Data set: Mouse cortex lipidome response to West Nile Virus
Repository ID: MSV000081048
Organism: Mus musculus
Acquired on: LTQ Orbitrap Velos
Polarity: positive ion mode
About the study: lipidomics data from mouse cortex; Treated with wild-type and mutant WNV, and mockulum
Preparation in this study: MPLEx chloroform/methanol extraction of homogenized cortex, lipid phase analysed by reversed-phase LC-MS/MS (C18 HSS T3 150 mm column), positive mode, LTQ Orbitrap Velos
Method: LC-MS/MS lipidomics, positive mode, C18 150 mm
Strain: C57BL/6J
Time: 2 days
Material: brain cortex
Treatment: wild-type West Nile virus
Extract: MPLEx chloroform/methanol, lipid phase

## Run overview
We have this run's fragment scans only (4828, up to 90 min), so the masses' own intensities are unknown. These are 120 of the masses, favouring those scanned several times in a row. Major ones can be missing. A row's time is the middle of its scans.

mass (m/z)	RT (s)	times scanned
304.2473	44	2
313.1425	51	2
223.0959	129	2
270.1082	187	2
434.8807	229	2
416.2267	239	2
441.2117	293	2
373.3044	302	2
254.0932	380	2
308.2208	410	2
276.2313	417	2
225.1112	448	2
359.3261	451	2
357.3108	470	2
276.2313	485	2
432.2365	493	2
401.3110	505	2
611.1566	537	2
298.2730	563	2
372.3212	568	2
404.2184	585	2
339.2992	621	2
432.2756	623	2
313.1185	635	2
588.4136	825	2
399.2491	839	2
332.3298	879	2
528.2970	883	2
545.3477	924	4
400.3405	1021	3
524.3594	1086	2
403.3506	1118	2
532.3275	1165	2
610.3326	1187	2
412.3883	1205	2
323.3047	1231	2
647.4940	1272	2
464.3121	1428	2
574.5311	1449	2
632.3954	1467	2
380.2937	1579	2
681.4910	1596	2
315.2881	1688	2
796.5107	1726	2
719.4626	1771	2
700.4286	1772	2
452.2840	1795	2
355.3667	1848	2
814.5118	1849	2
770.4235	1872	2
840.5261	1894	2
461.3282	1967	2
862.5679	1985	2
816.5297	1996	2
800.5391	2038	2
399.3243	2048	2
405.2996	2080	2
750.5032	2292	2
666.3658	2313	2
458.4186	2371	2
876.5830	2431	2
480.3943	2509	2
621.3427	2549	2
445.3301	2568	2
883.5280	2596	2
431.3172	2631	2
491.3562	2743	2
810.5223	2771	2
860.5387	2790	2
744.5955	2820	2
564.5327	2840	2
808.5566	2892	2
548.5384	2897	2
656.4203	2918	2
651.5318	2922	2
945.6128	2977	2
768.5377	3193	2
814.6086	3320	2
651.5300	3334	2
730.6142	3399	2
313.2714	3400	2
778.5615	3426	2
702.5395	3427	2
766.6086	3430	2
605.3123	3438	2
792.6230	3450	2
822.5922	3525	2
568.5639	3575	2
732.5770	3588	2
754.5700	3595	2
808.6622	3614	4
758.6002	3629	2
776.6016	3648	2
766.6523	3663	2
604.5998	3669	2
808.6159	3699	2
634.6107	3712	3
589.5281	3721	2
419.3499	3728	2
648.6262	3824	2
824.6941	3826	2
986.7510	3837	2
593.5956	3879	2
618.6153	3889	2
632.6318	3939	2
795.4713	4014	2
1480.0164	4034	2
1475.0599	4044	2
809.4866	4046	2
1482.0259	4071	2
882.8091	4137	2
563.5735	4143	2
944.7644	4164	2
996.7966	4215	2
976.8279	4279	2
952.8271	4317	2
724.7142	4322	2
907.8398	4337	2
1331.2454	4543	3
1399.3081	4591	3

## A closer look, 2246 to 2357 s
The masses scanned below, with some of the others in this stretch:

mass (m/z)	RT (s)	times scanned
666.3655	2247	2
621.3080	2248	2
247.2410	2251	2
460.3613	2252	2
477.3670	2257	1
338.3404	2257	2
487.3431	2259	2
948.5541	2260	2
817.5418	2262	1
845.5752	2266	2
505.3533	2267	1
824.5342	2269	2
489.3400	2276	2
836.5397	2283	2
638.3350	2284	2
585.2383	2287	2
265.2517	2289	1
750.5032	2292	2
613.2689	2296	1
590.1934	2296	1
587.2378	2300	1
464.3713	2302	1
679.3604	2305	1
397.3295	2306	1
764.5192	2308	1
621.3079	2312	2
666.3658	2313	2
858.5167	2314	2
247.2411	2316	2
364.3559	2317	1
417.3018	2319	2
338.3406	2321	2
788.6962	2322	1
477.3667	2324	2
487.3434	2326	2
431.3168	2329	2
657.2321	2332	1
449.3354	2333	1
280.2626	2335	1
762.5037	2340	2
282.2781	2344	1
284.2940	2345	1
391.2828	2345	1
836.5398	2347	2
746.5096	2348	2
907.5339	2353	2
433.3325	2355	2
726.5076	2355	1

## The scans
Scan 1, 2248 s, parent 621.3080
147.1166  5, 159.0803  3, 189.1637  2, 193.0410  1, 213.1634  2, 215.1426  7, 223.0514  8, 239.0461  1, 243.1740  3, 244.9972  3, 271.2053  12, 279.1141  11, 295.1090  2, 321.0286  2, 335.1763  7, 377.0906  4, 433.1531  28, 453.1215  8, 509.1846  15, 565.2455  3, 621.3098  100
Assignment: C33H51O7P2+; most likely C33H50O7P2 as [M+H]+. No structure assigned. Confidence 0.96. Class: Benzene and substituted derivatives.
Assigned peaks: 147.1166 = C11H15+ | 159.0803 = C11H11O+ | 189.1637 = C14H21+ | 213.1634 = C16H21+ | 215.1426 = C15H19O+ | 223.0514 = C11H12O3P+ | 239.0461 = C11H12O4P+ | 243.1740 = C17H23O+ | 244.9972 = C5H11O7P2+ | 271.2053 = C19H27O+ | 279.1141 = C15H20O3P+ | 295.1090 = C15H20O4P+ | 321.0286 = C11H15O7P2+ | 335.1763 = C19H28O3P+ | 377.0906 = C15H23O7P2+ | 433.1531 = C19H31O7P2+ | 453.1215 = C21H27O7P2+ | 509.1846 = C25H35O7P2+ | 565.2455 = C29H43O7P2+ | 621.3098 = C33H51O7P2+ (precursor)

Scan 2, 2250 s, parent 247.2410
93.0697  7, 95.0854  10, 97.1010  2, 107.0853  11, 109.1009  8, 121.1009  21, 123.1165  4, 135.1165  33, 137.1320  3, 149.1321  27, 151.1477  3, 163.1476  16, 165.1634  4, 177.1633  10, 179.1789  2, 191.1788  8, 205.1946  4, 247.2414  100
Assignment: The ion is C18H31+. Confidence 1.00.
Assigned peaks: 93.0697 = C7H9+ | 95.0854 = C7H11+ | 97.1010 = C7H13+ | 107.0853 = C8H11+ | 109.1009 = C8H13+ | 121.1009 = C9H13+ | 123.1165 = C9H15+ | 135.1165 = C10H15+ | 137.1320 = C10H17+ | 149.1321 = C11H17+ | 151.1477 = C11H19+ | 163.1476 = C12H19+ | 165.1634 = C12H21+ | 177.1633 = C13H21+ | 179.1789 = C13H23+ | 191.1788 = C14H23+ | 205.1946 = C15H25+ | 247.2414 = C18H31+ (precursor)

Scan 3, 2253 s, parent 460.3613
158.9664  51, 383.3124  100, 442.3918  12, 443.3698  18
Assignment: Tentative composition C25H50NO6+.

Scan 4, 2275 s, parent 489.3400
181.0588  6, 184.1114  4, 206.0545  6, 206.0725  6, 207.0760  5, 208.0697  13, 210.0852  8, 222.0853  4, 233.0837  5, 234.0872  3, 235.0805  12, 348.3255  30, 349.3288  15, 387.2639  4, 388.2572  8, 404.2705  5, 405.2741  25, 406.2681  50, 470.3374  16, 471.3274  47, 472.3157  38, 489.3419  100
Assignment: Ion C25H46N4NaO4+; neutral C25H46N4O4, RDBE 5; structure open.
Assigned peaks: 181.0588 = C6H10N2NaO3+ | 184.1114 = C13H14N+ | 206.0545 = C9H11NaO4+• | 206.0725 = C15H10O+• | 207.0760 = C10H11N2O3+ | 208.0697 = C7H11N3NaO3+ | 210.0852 = C7H13N3NaO3+ | 222.0853 = C8H13N3NaO3+ | 234.0872 = C11H12N3O3+ | 235.0805 = C8H12N4NaO3+ | 348.3255 = C23H42NO+ | 387.2639 = C23H35N2O3+ | 405.2741 = C23H37N2O4+ | 472.3157 = C25H43N3NaO4+ | 489.3419 = C25H46N4NaO4+ (precursor)

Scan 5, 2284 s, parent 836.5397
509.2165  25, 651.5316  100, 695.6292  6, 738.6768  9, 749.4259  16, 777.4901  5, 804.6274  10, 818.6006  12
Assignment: Fragments are those of a phosphatidylserine. Mass fits PS 40:6, C46H78NO10P, as [M+H]+. Only the total of carbons and double bonds is known.
Assigned peaks: 509.2165 = C25H36NO8P+•

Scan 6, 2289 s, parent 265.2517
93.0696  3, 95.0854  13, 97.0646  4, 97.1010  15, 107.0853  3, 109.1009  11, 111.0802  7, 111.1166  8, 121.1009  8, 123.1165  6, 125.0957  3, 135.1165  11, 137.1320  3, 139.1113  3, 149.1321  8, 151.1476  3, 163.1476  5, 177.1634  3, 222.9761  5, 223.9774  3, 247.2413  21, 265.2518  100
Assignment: The ion is C18H33O+. Confidence 1.00. Class: Fatty Acyls.
Assigned peaks: 93.0696 = C7H9+ | 95.0854 = C7H11+ | 97.0646 = C6H9O+ | 97.1010 = C7H13+ | 107.0853 = C8H11+ | 109.1009 = C8H13+ | 111.0802 = C7H11O+ | 111.1166 = C8H15+ | 121.1009 = C9H13+ | 123.1165 = C9H15+ | 125.0957 = C8H13O+ | 135.1165 = C10H15+ | 137.1320 = C10H17+ | 139.1113 = C9H15O+ | 149.1321 = C11H17+ | 151.1476 = C11H19+ | 163.1476 = C12H19+ | 177.1634 = C13H21+ | 247.2413 = C18H31+ | 265.2518 = C18H33O+ (precursor)

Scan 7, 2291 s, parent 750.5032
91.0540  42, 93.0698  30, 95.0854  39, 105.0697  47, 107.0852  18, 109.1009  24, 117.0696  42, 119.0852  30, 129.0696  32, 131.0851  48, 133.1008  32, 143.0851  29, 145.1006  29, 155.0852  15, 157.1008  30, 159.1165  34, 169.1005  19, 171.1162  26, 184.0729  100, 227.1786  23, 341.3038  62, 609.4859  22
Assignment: The ion is C42H73NO8P+. Confidence 1.00. Class: Glycerophospholipids.
Assigned peaks: 91.0540 = C7H7+ | 93.0698 = C7H9+ | 95.0854 = C7H11+ | 105.0697 = C8H9+ | 107.0852 = C8H11+ | 109.1009 = C8H13+ | 117.0696 = C9H9+ | 119.0852 = C9H11+ | 129.0696 = C10H9+ | 131.0851 = C10H11+ | 133.1008 = C10H13+ | 143.0851 = C11H11+ | 145.1006 = C11H13+ | 155.0852 = C12H11+ | 157.1008 = C12H13+ | 159.1165 = C12H15+ | 169.1005 = C13H13+ | 171.1162 = C13H15+ | 184.0729 = C5H15NO4P+ | 227.1786 = C17H23+ | 341.3038 = C21H41O3+ | 609.4859 = C40H65O4+

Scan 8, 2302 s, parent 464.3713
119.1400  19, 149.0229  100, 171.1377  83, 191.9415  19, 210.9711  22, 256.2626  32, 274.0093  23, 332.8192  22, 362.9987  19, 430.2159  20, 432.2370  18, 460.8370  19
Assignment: The ion is C28H50NO4+. Confidence 0.94. Class: Benzene and substituted derivatives.
Assigned peaks: 149.0229 = C8H5O3+ | 171.1377 = C10H19O2+ | 256.2626 = C16H34NO+

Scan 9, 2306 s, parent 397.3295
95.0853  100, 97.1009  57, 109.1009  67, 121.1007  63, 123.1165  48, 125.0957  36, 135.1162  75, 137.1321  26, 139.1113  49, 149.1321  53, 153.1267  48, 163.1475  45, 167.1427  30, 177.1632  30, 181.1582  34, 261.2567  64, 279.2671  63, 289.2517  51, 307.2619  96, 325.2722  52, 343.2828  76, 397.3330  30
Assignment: The ion is C24H45O4+. Confidence 0.95.
Assigned peaks: 95.0853 = C7H11+ | 97.1009 = C7H13+ | 109.1009 = C8H13+ | 121.1007 = C9H13+ | 123.1165 = C9H15+ | 125.0957 = C8H13O+ | 135.1162 = C10H15+ | 137.1321 = C10H17+ | 139.1113 = C9H15O+ | 149.1321 = C11H17+ | 153.1267 = C10H17O+ | 163.1475 = C12H19+ | 167.1427 = C11H19O+ | 177.1632 = C13H21+ | 181.1582 = C12H21O+ | 261.2567 = C19H33+ | 279.2671 = C19H35O+ | 307.2619 = C20H35O2+ | 325.2722 = C20H37O3+ | 343.2828 = C20H39O4+ | 397.3330 = C24H45O4+ (precursor)

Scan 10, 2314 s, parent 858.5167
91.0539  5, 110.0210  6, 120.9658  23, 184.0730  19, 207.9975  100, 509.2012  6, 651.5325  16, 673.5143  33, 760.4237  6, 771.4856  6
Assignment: C46H78NNaO10P+; most likely C46H78NO10P as [M+Na]+. No structure assigned. Confidence 0.96. Class: Glycerophospholipids.
Assigned peaks: 91.0539 = C7H7+ | 110.0210 = C3H5NNaO2+ | 207.9975 = C3H8NNaO6P+

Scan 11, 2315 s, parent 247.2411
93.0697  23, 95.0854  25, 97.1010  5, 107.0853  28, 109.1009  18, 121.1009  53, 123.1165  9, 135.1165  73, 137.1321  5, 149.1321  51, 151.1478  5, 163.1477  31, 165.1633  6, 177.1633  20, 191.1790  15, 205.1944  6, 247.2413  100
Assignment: The ion is C18H31+. Confidence 1.00.
Assigned peaks: 93.0697 = C7H9+ | 95.0854 = C7H11+ | 97.1010 = C7H13+ | 107.0853 = C8H11+ | 109.1009 = C8H13+ | 121.1009 = C9H13+ | 123.1165 = C9H15+ | 135.1165 = C10H15+ | 137.1321 = C10H17+ | 149.1321 = C11H17+ | 151.1478 = C11H19+ | 163.1477 = C12H19+ | 165.1633 = C12H21+ | 177.1633 = C13H21+ | 191.1790 = C14H23+ | 205.1944 = C15H25+ | 247.2413 = C18H31+ (precursor)

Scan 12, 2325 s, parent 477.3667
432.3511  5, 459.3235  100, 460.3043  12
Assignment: Tentative composition C28H49N2O4+. This scan alone may not settle the call. Some main peaks are unassigned, so the spectrum may be mixed.

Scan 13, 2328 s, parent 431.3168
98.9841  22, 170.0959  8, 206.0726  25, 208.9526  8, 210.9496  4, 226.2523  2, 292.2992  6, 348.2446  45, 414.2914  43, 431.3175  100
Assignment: Neutral losses: NH3 to 414.2914. Small ions: 170.0959 C12H12N+. Candidate ion formulas, none certain: C27H44ClN2+, score 0.31. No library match.

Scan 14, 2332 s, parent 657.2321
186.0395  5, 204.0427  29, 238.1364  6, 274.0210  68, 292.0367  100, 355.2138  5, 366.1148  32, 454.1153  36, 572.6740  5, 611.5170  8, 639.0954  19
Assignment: Tentative composition C25H41N2O18+. Confidence 0.74. Class: Organooxygen compounds. This scan alone may not settle the call.
Assigned peaks: 186.0395 = C7H8NO5+ | 366.1148 = C14H22O11+•
Chance of each structure for C25H42N2O19 [M+H-H2O]+: Adgggg, CC(=O)NC1C(O)CC(OC2C(O)C(CO)OC(OC3C(O)C(CO)OC(O)C3NC(C)=O)C2O)(C(=O)O)OC1C(O)C(O)CO: 6% | beta-Galp-(1->3)-[beta-Neup5Ac-(2->6)]-GalpNAc, CC(=O)NC1C(O)CC(OCC2OC(O)C(NC(C)=O)C(OC3OC(CO)C(O)C(O)C3O)C2O)(C(=O)O)OC1C(O)C(O)CO: 4% | none of these: 90%

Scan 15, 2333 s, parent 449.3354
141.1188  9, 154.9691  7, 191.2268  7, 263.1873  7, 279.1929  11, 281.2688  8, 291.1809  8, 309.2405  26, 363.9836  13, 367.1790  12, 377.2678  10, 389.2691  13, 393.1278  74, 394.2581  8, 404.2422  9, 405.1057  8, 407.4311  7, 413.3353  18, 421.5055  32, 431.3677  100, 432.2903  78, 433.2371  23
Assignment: Tentative composition C26H45N2O4+. This scan alone may not settle the call. Some main peaks are unassigned, so the spectrum may be mixed.

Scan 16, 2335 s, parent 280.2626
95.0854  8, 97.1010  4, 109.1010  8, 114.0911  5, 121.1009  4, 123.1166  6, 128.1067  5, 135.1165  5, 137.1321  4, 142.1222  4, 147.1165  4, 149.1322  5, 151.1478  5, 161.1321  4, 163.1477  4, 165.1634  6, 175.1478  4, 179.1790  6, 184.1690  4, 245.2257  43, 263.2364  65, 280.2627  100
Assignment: The ion is C18H34NO+. Confidence 1.00. Class: Fatty Acyls.
Assigned peaks: 95.0854 = C7H11+ | 97.1010 = C7H13+ | 109.1010 = C8H13+ | 114.0911 = C6H12NO+ | 121.1009 = C9H13+ | 123.1166 = C9H15+ | 128.1067 = C7H14NO+ | 135.1165 = C10H15+ | 137.1321 = C10H17+ | 142.1222 = C8H16NO+ | 147.1165 = C11H15+ | 149.1322 = C11H17+ | 151.1478 = C11H19+ | 163.1477 = C12H19+ | 165.1634 = C12H21+ | 179.1790 = C13H23+ | 184.1690 = C11H22NO+ | 245.2257 = C18H29+ | 263.2364 = C18H31O+ | 280.2627 = C18H34NO+ (precursor)

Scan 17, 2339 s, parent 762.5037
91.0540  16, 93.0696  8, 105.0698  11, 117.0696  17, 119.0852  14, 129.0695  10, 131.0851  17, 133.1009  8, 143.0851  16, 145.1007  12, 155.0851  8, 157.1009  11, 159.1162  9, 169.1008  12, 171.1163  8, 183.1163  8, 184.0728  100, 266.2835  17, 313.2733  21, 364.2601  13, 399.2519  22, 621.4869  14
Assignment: The ion is C43H73NO8P+. Confidence 0.99. Class: Glycerophospholipids.
Assigned peaks: 91.0540 = C7H7+ | 93.0696 = C7H9+ | 105.0698 = C8H9+ | 117.0696 = C9H9+ | 119.0852 = C9H11+ | 129.0695 = C10H9+ | 131.0851 = C10H11+ | 133.1009 = C10H13+ | 143.0851 = C11H11+ | 145.1007 = C11H13+ | 155.0851 = C12H11+ | 157.1009 = C12H13+ | 159.1162 = C12H15+ | 169.1008 = C13H13+ | 171.1163 = C13H15+ | 183.1163 = C14H15+ | 184.0728 = C5H15NO4P+ | 266.2835 = C18H36N+ | 313.2733 = C19H37O3+ | 364.2601 = C18H39NO4P+ | 399.2519 = C25H35O4+ | 621.4869 = C41H65O4+

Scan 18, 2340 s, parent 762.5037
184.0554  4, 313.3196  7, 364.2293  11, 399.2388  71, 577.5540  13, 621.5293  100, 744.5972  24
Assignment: The ion is C43H73NO8P+. This scan alone may not settle the call.

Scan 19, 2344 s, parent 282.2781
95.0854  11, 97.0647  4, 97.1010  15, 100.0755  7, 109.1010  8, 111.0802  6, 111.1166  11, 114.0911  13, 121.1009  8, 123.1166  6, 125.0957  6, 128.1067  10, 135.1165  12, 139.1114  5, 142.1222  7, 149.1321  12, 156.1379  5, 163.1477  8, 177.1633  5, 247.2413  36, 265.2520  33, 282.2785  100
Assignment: A weak lead: FA 18:1 amide, C18H35NO, [M+H]+. Confidence 0.53.
Assigned peaks: 95.0854 = C7H11+ | 97.0647 = C6H9O+ | 97.1010 = C7H13+ | 100.0755 = C5H10NO+ | 109.1010 = C8H13+ | 111.0802 = C7H11O+ | 111.1166 = C8H15+ | 114.0911 = C6H12NO+ | 121.1009 = C9H13+ | 123.1166 = C9H15+ | 125.0957 = C8H13O+ | 128.1067 = C7H14NO+ | 135.1165 = C10H15+ | 139.1114 = C9H15O+ | 142.1222 = C8H16NO+ | 149.1321 = C11H17+ | 156.1379 = C9H18NO+ | 247.2413 = C18H31+ | 265.2520 = C18H33O+ | 282.2785 = C18H36NO+ (precursor)

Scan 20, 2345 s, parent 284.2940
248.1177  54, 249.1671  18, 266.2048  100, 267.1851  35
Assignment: Tentative composition C18H38NO+. Some main peaks are unassigned, so the spectrum may be mixed.

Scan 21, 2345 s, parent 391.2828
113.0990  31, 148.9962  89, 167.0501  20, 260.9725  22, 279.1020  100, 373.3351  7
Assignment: Tentative composition C24H39O4+. This scan alone may not settle the call. Some main peaks are unassigned, so the spectrum may be mixed.

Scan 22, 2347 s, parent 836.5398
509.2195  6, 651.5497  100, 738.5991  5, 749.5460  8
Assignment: C46H79NO10P+; most likely C46H78NO10P as [M+H]+. No structure assigned. Confidence 0.76. Class: Glycerophospholipids. This scan alone may not settle the call.
Assigned peaks: 749.5460 = C44H78O7P+

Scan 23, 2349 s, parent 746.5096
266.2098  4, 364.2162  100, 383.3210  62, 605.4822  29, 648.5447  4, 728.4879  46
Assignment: Probably PE O-38:7;O, C43H74NO8P, as [M+H-H2O]+. This scan alone may not settle the call. Confidence 0.71.
Assigned peaks: 266.2098 = C16H28NO2+

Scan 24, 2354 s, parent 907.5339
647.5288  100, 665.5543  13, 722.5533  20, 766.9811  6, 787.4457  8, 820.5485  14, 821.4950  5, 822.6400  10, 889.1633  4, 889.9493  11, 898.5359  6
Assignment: Tentative composition C49H80O13P+. This scan alone may not settle the call. Confidence 0.72.
Assigned peaks: 821.4950 = C45H74O11P+

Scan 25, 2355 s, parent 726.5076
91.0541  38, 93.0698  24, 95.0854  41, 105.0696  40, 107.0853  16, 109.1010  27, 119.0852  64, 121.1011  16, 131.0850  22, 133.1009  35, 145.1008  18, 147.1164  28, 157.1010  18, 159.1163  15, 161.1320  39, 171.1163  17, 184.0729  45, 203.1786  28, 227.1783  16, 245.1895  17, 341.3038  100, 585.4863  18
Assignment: The ion is C40H73NO8P+. Confidence 1.00. Class: Glycerophospholipids.
Assigned peaks: 91.0541 = C7H7+ | 93.0698 = C7H9+ | 95.0854 = C7H11+ | 105.0696 = C8H9+ | 107.0853 = C8H11+ | 109.1010 = C8H13+ | 119.0852 = C9H11+ | 121.1011 = C9H13+ | 131.0850 = C10H11+ | 133.1009 = C10H13+ | 145.1008 = C11H13+ | 147.1164 = C11H15+ | 157.1010 = C12H13+ | 159.1163 = C12H15+ | 161.1320 = C12H17+ | 171.1163 = C13H15+ | 184.0729 = C5H15NO4P+ | 203.1786 = C15H23+ | 227.1783 = C17H23+ | 245.1895 = C17H25O+ | 341.3038 = C21H41O3+ | 585.4863 = C38H65O4+

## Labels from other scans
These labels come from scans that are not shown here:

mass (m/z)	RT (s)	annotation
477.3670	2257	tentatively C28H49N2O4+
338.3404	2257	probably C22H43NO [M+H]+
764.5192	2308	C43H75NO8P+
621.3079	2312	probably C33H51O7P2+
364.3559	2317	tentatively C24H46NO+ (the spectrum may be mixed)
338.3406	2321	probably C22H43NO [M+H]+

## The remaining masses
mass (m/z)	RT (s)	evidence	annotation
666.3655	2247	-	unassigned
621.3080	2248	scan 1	probably C33H50O7P2 [M+H]+
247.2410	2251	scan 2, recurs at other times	C18H31+ (perhaps background, or a peak's tail)
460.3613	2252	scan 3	tentatively C25H50NO6+
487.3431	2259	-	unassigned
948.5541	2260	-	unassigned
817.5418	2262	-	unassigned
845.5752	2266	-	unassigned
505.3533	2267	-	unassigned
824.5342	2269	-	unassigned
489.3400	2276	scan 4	C25H46N4NaO4+
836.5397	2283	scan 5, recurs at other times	PS 40:6, C46H78NO10P [M+H]+ (perhaps background, or a peak's tail)
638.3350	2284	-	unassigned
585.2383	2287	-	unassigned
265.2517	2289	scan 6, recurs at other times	C18H33O+ (perhaps background, or a peak's tail)
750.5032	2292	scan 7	C42H73NO8P+
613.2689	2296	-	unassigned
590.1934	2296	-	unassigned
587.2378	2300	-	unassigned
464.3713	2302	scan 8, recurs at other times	C28H50NO4+ (perhaps background, or a peak's tail)
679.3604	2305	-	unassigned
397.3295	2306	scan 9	C24H45O4+
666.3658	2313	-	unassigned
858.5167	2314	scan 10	probably C46H78NO10P [M+Na]+
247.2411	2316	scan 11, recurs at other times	C18H31+ (perhaps background, or a peak's tail)
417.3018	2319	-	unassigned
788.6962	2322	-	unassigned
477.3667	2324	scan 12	tentatively C28H49N2O4+ (the spectrum may be mixed)
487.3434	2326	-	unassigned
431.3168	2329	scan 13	unassigned
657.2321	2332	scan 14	tentatively C25H41N2O18+
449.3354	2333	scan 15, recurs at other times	tentatively C26H45N2O4+ (the spectrum may be mixed) (perhaps background, or a peak's tail)
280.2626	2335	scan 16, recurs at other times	C18H34NO+ (perhaps background, or a peak's tail)
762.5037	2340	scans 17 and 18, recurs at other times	C43H73NO8P+ (perhaps background, or a peak's tail)
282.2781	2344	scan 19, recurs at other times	tentatively FA 18:1 amide, C18H35NO [M+H]+, usually a lab contaminant (perhaps background, or a peak's tail)
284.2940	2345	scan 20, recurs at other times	tentatively C18H38NO+ (the spectrum may be mixed) (perhaps background, or a peak's tail)
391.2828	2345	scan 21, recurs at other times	tentatively C24H39O4+ (the spectrum may be mixed) (perhaps background, or a peak's tail)
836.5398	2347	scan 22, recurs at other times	probably C46H78NO10P [M+H]+ (perhaps background, or a peak's tail)
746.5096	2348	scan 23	likely PE O-38:7;O, C43H74NO8P [M+H-H2O]+
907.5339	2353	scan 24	tentatively C49H80O13P+
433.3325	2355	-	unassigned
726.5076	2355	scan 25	C40H73NO8P+